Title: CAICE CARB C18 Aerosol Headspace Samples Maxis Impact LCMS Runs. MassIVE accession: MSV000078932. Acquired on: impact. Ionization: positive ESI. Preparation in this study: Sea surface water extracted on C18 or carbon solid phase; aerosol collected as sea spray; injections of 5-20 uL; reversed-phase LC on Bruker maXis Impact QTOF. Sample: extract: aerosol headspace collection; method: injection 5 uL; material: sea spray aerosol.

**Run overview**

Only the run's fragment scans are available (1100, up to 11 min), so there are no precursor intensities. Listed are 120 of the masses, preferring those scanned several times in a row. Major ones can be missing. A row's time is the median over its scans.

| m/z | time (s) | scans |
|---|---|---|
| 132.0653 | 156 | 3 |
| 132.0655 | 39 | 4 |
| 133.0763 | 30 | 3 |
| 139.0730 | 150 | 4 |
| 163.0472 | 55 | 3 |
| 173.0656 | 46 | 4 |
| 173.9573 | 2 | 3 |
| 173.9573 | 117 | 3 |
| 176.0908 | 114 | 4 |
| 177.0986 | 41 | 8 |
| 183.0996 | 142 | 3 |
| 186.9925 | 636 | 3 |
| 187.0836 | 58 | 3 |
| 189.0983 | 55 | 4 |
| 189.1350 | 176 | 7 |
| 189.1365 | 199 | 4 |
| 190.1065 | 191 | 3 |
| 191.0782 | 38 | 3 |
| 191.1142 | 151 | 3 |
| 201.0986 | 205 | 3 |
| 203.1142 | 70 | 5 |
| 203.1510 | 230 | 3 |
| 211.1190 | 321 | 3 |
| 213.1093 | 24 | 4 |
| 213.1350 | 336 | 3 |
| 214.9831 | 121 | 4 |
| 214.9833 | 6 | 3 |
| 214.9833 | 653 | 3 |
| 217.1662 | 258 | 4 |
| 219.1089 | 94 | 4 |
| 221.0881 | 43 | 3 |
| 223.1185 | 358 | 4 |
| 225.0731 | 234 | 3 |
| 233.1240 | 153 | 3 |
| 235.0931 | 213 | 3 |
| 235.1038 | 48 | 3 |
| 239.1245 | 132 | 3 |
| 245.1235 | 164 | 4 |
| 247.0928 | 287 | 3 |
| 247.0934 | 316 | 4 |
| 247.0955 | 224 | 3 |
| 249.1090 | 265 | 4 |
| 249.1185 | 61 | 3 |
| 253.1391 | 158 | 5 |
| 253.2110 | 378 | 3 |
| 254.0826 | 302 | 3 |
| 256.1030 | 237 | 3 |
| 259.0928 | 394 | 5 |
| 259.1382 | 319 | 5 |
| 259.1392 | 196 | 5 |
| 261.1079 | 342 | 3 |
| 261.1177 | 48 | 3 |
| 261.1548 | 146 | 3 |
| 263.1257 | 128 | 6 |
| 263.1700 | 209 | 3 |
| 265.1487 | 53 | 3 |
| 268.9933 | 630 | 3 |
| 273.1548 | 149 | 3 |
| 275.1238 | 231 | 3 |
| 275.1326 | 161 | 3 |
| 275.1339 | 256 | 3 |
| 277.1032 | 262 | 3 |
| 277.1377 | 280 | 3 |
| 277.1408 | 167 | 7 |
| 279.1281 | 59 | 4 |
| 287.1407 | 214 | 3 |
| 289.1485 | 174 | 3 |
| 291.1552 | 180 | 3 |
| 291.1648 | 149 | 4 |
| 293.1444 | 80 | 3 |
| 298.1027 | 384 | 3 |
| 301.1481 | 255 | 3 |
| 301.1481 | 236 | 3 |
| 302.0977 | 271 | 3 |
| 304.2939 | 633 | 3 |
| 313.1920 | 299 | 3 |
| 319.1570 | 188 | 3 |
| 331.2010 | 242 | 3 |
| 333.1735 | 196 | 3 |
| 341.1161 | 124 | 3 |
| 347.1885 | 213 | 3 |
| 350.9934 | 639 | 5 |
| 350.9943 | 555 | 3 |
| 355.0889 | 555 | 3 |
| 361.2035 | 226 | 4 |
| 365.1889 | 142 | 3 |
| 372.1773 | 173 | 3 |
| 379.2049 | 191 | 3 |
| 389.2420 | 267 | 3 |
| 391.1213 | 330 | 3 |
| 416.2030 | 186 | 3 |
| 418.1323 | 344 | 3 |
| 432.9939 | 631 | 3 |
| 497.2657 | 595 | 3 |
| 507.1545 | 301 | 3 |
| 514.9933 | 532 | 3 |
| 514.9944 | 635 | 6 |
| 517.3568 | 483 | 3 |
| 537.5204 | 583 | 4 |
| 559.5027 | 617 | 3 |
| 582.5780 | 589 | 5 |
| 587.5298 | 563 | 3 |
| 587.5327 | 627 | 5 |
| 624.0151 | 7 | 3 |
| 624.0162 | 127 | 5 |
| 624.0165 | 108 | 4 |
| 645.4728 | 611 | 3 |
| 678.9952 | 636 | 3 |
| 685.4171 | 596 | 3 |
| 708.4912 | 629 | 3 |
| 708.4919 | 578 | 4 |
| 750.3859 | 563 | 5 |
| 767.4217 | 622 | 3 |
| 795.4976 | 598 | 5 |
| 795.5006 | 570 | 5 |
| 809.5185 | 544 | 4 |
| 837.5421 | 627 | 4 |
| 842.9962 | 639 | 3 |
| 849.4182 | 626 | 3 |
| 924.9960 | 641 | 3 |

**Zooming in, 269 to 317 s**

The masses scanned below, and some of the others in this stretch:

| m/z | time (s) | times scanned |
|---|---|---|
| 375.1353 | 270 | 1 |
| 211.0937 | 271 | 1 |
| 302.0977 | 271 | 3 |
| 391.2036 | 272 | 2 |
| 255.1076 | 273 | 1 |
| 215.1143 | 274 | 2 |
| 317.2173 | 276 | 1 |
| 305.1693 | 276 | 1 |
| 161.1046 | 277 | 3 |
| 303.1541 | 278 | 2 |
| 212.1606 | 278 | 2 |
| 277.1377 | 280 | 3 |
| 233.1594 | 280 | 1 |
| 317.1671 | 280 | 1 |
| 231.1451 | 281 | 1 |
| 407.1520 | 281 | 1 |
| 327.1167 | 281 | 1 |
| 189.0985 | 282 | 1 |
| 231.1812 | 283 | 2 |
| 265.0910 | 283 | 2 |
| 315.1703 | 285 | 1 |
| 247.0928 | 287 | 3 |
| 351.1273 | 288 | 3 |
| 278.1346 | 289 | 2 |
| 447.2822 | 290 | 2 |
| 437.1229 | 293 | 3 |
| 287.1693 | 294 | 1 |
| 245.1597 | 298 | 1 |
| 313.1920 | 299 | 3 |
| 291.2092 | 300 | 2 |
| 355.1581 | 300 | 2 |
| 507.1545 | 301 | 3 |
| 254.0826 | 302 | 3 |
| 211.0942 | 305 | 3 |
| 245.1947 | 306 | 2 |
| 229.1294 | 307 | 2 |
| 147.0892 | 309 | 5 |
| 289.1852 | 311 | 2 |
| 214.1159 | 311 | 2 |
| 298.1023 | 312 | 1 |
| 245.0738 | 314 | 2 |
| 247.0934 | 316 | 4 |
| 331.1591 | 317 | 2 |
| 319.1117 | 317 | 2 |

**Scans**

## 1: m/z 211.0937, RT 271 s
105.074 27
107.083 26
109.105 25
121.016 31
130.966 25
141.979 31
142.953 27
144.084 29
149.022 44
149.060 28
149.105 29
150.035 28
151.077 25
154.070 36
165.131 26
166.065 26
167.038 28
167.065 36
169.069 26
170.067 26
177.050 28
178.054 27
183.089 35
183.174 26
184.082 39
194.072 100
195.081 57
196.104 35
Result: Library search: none. No confident formula. Precursor loses HCN to 184.082.

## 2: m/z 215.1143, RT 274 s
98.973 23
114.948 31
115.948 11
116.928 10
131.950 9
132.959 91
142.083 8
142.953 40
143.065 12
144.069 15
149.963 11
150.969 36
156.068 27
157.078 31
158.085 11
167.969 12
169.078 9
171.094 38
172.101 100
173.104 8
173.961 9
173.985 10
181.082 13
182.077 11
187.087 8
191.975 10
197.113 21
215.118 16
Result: Tentative composition C13H15N2O+. A better scan would help confirm this. Much of the strong signal is not assigned to this ion.

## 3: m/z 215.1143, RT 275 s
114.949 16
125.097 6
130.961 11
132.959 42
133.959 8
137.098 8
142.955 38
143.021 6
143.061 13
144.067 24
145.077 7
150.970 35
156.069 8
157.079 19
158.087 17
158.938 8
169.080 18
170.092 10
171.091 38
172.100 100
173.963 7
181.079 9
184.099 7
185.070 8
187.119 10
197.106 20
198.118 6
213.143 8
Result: Tentative composition C13H15N2O+. A better scan would help confirm this.

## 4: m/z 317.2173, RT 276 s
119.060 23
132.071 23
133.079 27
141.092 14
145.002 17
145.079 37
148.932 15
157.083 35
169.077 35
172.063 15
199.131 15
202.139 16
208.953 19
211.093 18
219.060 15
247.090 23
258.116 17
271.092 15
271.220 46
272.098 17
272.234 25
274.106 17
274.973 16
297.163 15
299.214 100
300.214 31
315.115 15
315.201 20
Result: Ion formula C19H29N2O2+; adduct and structure open. A better scan would help confirm this. Much of the strong signal is not assigned to this ion.

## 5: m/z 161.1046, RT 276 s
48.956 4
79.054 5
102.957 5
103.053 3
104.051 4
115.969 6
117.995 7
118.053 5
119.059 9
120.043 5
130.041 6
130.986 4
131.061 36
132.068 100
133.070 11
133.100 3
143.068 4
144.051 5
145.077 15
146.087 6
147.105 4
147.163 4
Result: Likely formula C10H12N2 ([M+H]+, ion C10H13N2+). A better scan would help confirm this.
Peak assignments: 119.059 = C7H7N2+ (loss of C3H6) | 104.051 = C7H6N+ (loss of C3H7N) | 79.054 = C6H7+ (loss of C4H6N2)
Possible structures for C10H12N2 [M+H]+ (probability): 2-propyl-1H-benzimidazole, CCCc1nc2ccccc2[nH]1, p=0.20 | not listed, p=0.80

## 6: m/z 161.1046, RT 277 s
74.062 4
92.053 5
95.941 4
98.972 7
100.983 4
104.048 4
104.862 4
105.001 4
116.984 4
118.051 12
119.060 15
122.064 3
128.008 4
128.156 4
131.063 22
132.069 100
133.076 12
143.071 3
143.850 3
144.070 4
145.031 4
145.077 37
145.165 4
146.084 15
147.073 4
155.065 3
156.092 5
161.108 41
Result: Likely formula C10H12N2 ([M+H]+, ion C10H13N2+).
Peak assignments: 161.108 = C10H13N2+ precursor | 133.076 = C8H9N2+ (loss of C2H4) | 119.060 = C7H7N2+ (loss of C3H6)
Possible structures for C10H12N2 [M+H]+ (probability): 2-propyl-1H-benzimidazole, CCCc1nc2ccccc2[nH]1, p=0.23 | not listed, p=0.77

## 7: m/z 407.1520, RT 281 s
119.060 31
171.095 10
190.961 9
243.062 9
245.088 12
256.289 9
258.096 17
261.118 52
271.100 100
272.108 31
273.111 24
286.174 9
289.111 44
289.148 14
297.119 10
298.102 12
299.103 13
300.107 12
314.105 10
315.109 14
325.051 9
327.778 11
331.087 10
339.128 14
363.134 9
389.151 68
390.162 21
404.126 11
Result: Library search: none. No confident formula.

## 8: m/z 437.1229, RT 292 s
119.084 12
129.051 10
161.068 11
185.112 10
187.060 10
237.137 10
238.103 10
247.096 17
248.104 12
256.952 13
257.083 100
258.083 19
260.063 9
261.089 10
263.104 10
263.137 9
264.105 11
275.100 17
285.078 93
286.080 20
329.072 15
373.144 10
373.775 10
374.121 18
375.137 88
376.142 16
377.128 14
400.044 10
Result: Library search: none. No confident formula.

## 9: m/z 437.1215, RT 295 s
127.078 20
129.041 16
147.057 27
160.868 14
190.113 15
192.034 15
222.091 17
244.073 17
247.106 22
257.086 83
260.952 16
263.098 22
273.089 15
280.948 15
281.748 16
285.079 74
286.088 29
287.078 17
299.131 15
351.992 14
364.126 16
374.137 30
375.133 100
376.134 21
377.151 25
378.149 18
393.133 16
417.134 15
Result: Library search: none. No confident formula. Precursor loses CO2 to 393.133.

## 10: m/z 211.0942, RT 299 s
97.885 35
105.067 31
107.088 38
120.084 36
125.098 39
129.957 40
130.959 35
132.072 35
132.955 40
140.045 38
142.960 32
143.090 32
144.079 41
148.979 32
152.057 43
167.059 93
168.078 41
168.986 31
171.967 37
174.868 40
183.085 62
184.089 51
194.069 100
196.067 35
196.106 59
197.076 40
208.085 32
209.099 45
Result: Tentative composition C12H11N4+. A better scan would help confirm this. Much of the strong signal is not assigned to this ion.

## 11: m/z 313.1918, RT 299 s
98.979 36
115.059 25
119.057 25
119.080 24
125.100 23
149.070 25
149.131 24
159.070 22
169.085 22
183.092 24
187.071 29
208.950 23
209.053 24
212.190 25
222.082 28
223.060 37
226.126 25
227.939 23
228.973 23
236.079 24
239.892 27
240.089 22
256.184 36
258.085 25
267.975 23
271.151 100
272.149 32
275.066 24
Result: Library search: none. No confident formula. Fragments with one fitting formula: 119.080 C4H11N2O2+.

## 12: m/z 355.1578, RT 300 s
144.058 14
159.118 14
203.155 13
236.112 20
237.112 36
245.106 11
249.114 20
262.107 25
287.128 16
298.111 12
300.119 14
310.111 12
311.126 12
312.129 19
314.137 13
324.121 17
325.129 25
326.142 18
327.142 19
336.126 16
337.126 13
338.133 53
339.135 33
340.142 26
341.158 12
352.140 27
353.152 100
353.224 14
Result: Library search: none. No confident formula. Precursor loses NH3 to 338.133.

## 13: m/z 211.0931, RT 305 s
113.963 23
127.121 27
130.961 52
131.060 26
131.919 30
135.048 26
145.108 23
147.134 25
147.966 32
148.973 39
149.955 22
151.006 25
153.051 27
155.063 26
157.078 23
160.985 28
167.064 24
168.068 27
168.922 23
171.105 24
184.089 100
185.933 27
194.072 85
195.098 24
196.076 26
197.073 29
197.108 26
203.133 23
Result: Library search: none. No confident formula.

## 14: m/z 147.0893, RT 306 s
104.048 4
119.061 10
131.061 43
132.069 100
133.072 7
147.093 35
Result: Tentative composition C9H11N2+. A better scan would help confirm this.
Peak assignments: 147.093 = C9H11N2+ precursor | 119.061 = C7H7N2+ (loss of C2H4) | 104.048 = C7H6N+ (loss of C2H5N)
Possible structures for C9H10N2 [M+H]+ (probability): 2-Ethylbenzimidazole, CCc1nc2ccccc2[nH]1, p=0.39 | not listed, p=0.61

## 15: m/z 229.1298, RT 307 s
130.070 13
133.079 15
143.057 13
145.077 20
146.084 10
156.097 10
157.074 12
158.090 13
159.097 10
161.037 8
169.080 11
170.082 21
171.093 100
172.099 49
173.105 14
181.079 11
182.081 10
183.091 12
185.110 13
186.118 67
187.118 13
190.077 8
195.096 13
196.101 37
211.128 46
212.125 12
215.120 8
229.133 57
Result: Tentative composition C14H17N2O+. A better scan would help confirm this.

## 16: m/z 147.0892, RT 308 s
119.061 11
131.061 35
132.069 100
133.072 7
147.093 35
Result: Likely formula C9H10N2 ([M+H]+, ion C9H11N2+). A better scan would help confirm this.
Peak assignments: 147.093 = C9H11N2+ precursor | 119.061 = C7H7N2+ (loss of C2H4)
Possible structures for C9H10N2 [M+H]+ (probability): 2-Ethylbenzimidazole, CCc1nc2ccccc2[nH]1, p=0.45 | not listed, p=0.55

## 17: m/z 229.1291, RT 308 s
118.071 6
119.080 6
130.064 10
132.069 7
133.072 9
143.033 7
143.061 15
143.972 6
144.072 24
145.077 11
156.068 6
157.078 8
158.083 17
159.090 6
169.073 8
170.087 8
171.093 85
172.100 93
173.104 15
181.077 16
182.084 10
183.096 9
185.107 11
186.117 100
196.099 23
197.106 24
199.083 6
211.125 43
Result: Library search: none. No confident formula. Precursor loses CH4O to 197.106. Fragments with one fitting formula: 119.080 C4H11N2O2+.

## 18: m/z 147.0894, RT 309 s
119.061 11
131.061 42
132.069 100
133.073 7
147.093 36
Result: Likely formula C9H10N2 ([M+H]+, ion C9H11N2+). A better scan would help confirm this.
Peak assignments: 147.093 = C9H11N2+ precursor | 119.061 = C7H7N2+ (loss of C2H4)
Possible structures for C9H10N2 [M+H]+ (probability): 2-Ethylbenzimidazole, CCc1nc2ccccc2[nH]1, p=0.45 | not listed, p=0.55

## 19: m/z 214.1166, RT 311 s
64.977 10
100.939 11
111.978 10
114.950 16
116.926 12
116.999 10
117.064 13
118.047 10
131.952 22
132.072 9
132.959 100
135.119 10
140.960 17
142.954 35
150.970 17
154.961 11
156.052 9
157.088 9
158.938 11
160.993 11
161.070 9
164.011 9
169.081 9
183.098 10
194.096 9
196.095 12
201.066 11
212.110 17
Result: Tentative composition C12H17NNaO+. Another ion of the same compound would help confirm this. Much of the strong signal is not assigned to this ion.

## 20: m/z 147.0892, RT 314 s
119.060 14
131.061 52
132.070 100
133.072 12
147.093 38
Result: Tentatively 2-Ethylbenzimidazole, CCc1nc2ccccc2[nH]1 (C9H10N2, [M+H]+).
Peak assignments: 147.093 = C9H11N2+ precursor | 119.060 = C7H7N2+ (loss of C2H4)
Possible structures for C9H10N2 [M+H]+ (probability): 2-Ethylbenzimidazole, CCc1nc2ccccc2[nH]1, p=0.64 | not listed, p=0.36

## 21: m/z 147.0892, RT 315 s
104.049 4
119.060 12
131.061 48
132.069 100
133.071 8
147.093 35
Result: Tentatively 2-Ethylbenzimidazole, CCc1nc2ccccc2[nH]1 (C9H10N2, [M+H]+). A better scan would help confirm this.
Peak assignments: 147.093 = C9H11N2+ precursor | 119.060 = C7H7N2+ (loss of C2H4)
Possible structures for C9H10N2 [M+H]+ (probability): 2-Ethylbenzimidazole, CCc1nc2ccccc2[nH]1, p=0.55 | not listed, p=0.45

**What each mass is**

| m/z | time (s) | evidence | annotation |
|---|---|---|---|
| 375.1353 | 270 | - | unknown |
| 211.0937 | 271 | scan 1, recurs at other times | unknown (perhaps background, or a peak's tail) |
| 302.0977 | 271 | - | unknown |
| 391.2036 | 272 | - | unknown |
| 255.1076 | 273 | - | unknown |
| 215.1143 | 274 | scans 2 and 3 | tentatively C13H15N2O+ (the spectrum may be mixed) |
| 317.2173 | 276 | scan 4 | probably C19H29N2O2+ (the spectrum may be mixed) |
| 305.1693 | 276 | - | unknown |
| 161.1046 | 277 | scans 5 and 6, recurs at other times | probably C10H12N2 [M+H]+ (perhaps background, or a peak's tail) |
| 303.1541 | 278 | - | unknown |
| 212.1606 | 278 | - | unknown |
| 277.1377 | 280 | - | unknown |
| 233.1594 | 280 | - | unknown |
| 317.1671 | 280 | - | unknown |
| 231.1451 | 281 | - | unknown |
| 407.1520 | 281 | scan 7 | unknown |
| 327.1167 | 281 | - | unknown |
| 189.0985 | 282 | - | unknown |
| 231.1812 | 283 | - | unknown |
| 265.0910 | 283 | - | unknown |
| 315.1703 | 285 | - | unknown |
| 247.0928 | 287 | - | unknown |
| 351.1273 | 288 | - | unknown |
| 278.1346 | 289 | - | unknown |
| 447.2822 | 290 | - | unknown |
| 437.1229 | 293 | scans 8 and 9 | unknown |
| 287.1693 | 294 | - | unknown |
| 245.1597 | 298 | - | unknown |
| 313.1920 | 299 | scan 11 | unknown |
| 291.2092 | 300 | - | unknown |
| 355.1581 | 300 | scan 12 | unknown |
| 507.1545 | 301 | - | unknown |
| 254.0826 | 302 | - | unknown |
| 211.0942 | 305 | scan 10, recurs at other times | tentatively C12H11N4+ (the spectrum may be mixed) (perhaps background, or a peak's tail) |
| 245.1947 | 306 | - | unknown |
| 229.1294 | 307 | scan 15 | tentatively C14H17N2O+ |
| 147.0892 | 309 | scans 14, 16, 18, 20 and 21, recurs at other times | tentatively 2-Ethylbenzimidazole, C9H10N2 [M+H]+ (perhaps background, or a peak's tail) |
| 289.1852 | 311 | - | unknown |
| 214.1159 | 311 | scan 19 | tentatively C12H17NNaO+ (the spectrum may be mixed) |
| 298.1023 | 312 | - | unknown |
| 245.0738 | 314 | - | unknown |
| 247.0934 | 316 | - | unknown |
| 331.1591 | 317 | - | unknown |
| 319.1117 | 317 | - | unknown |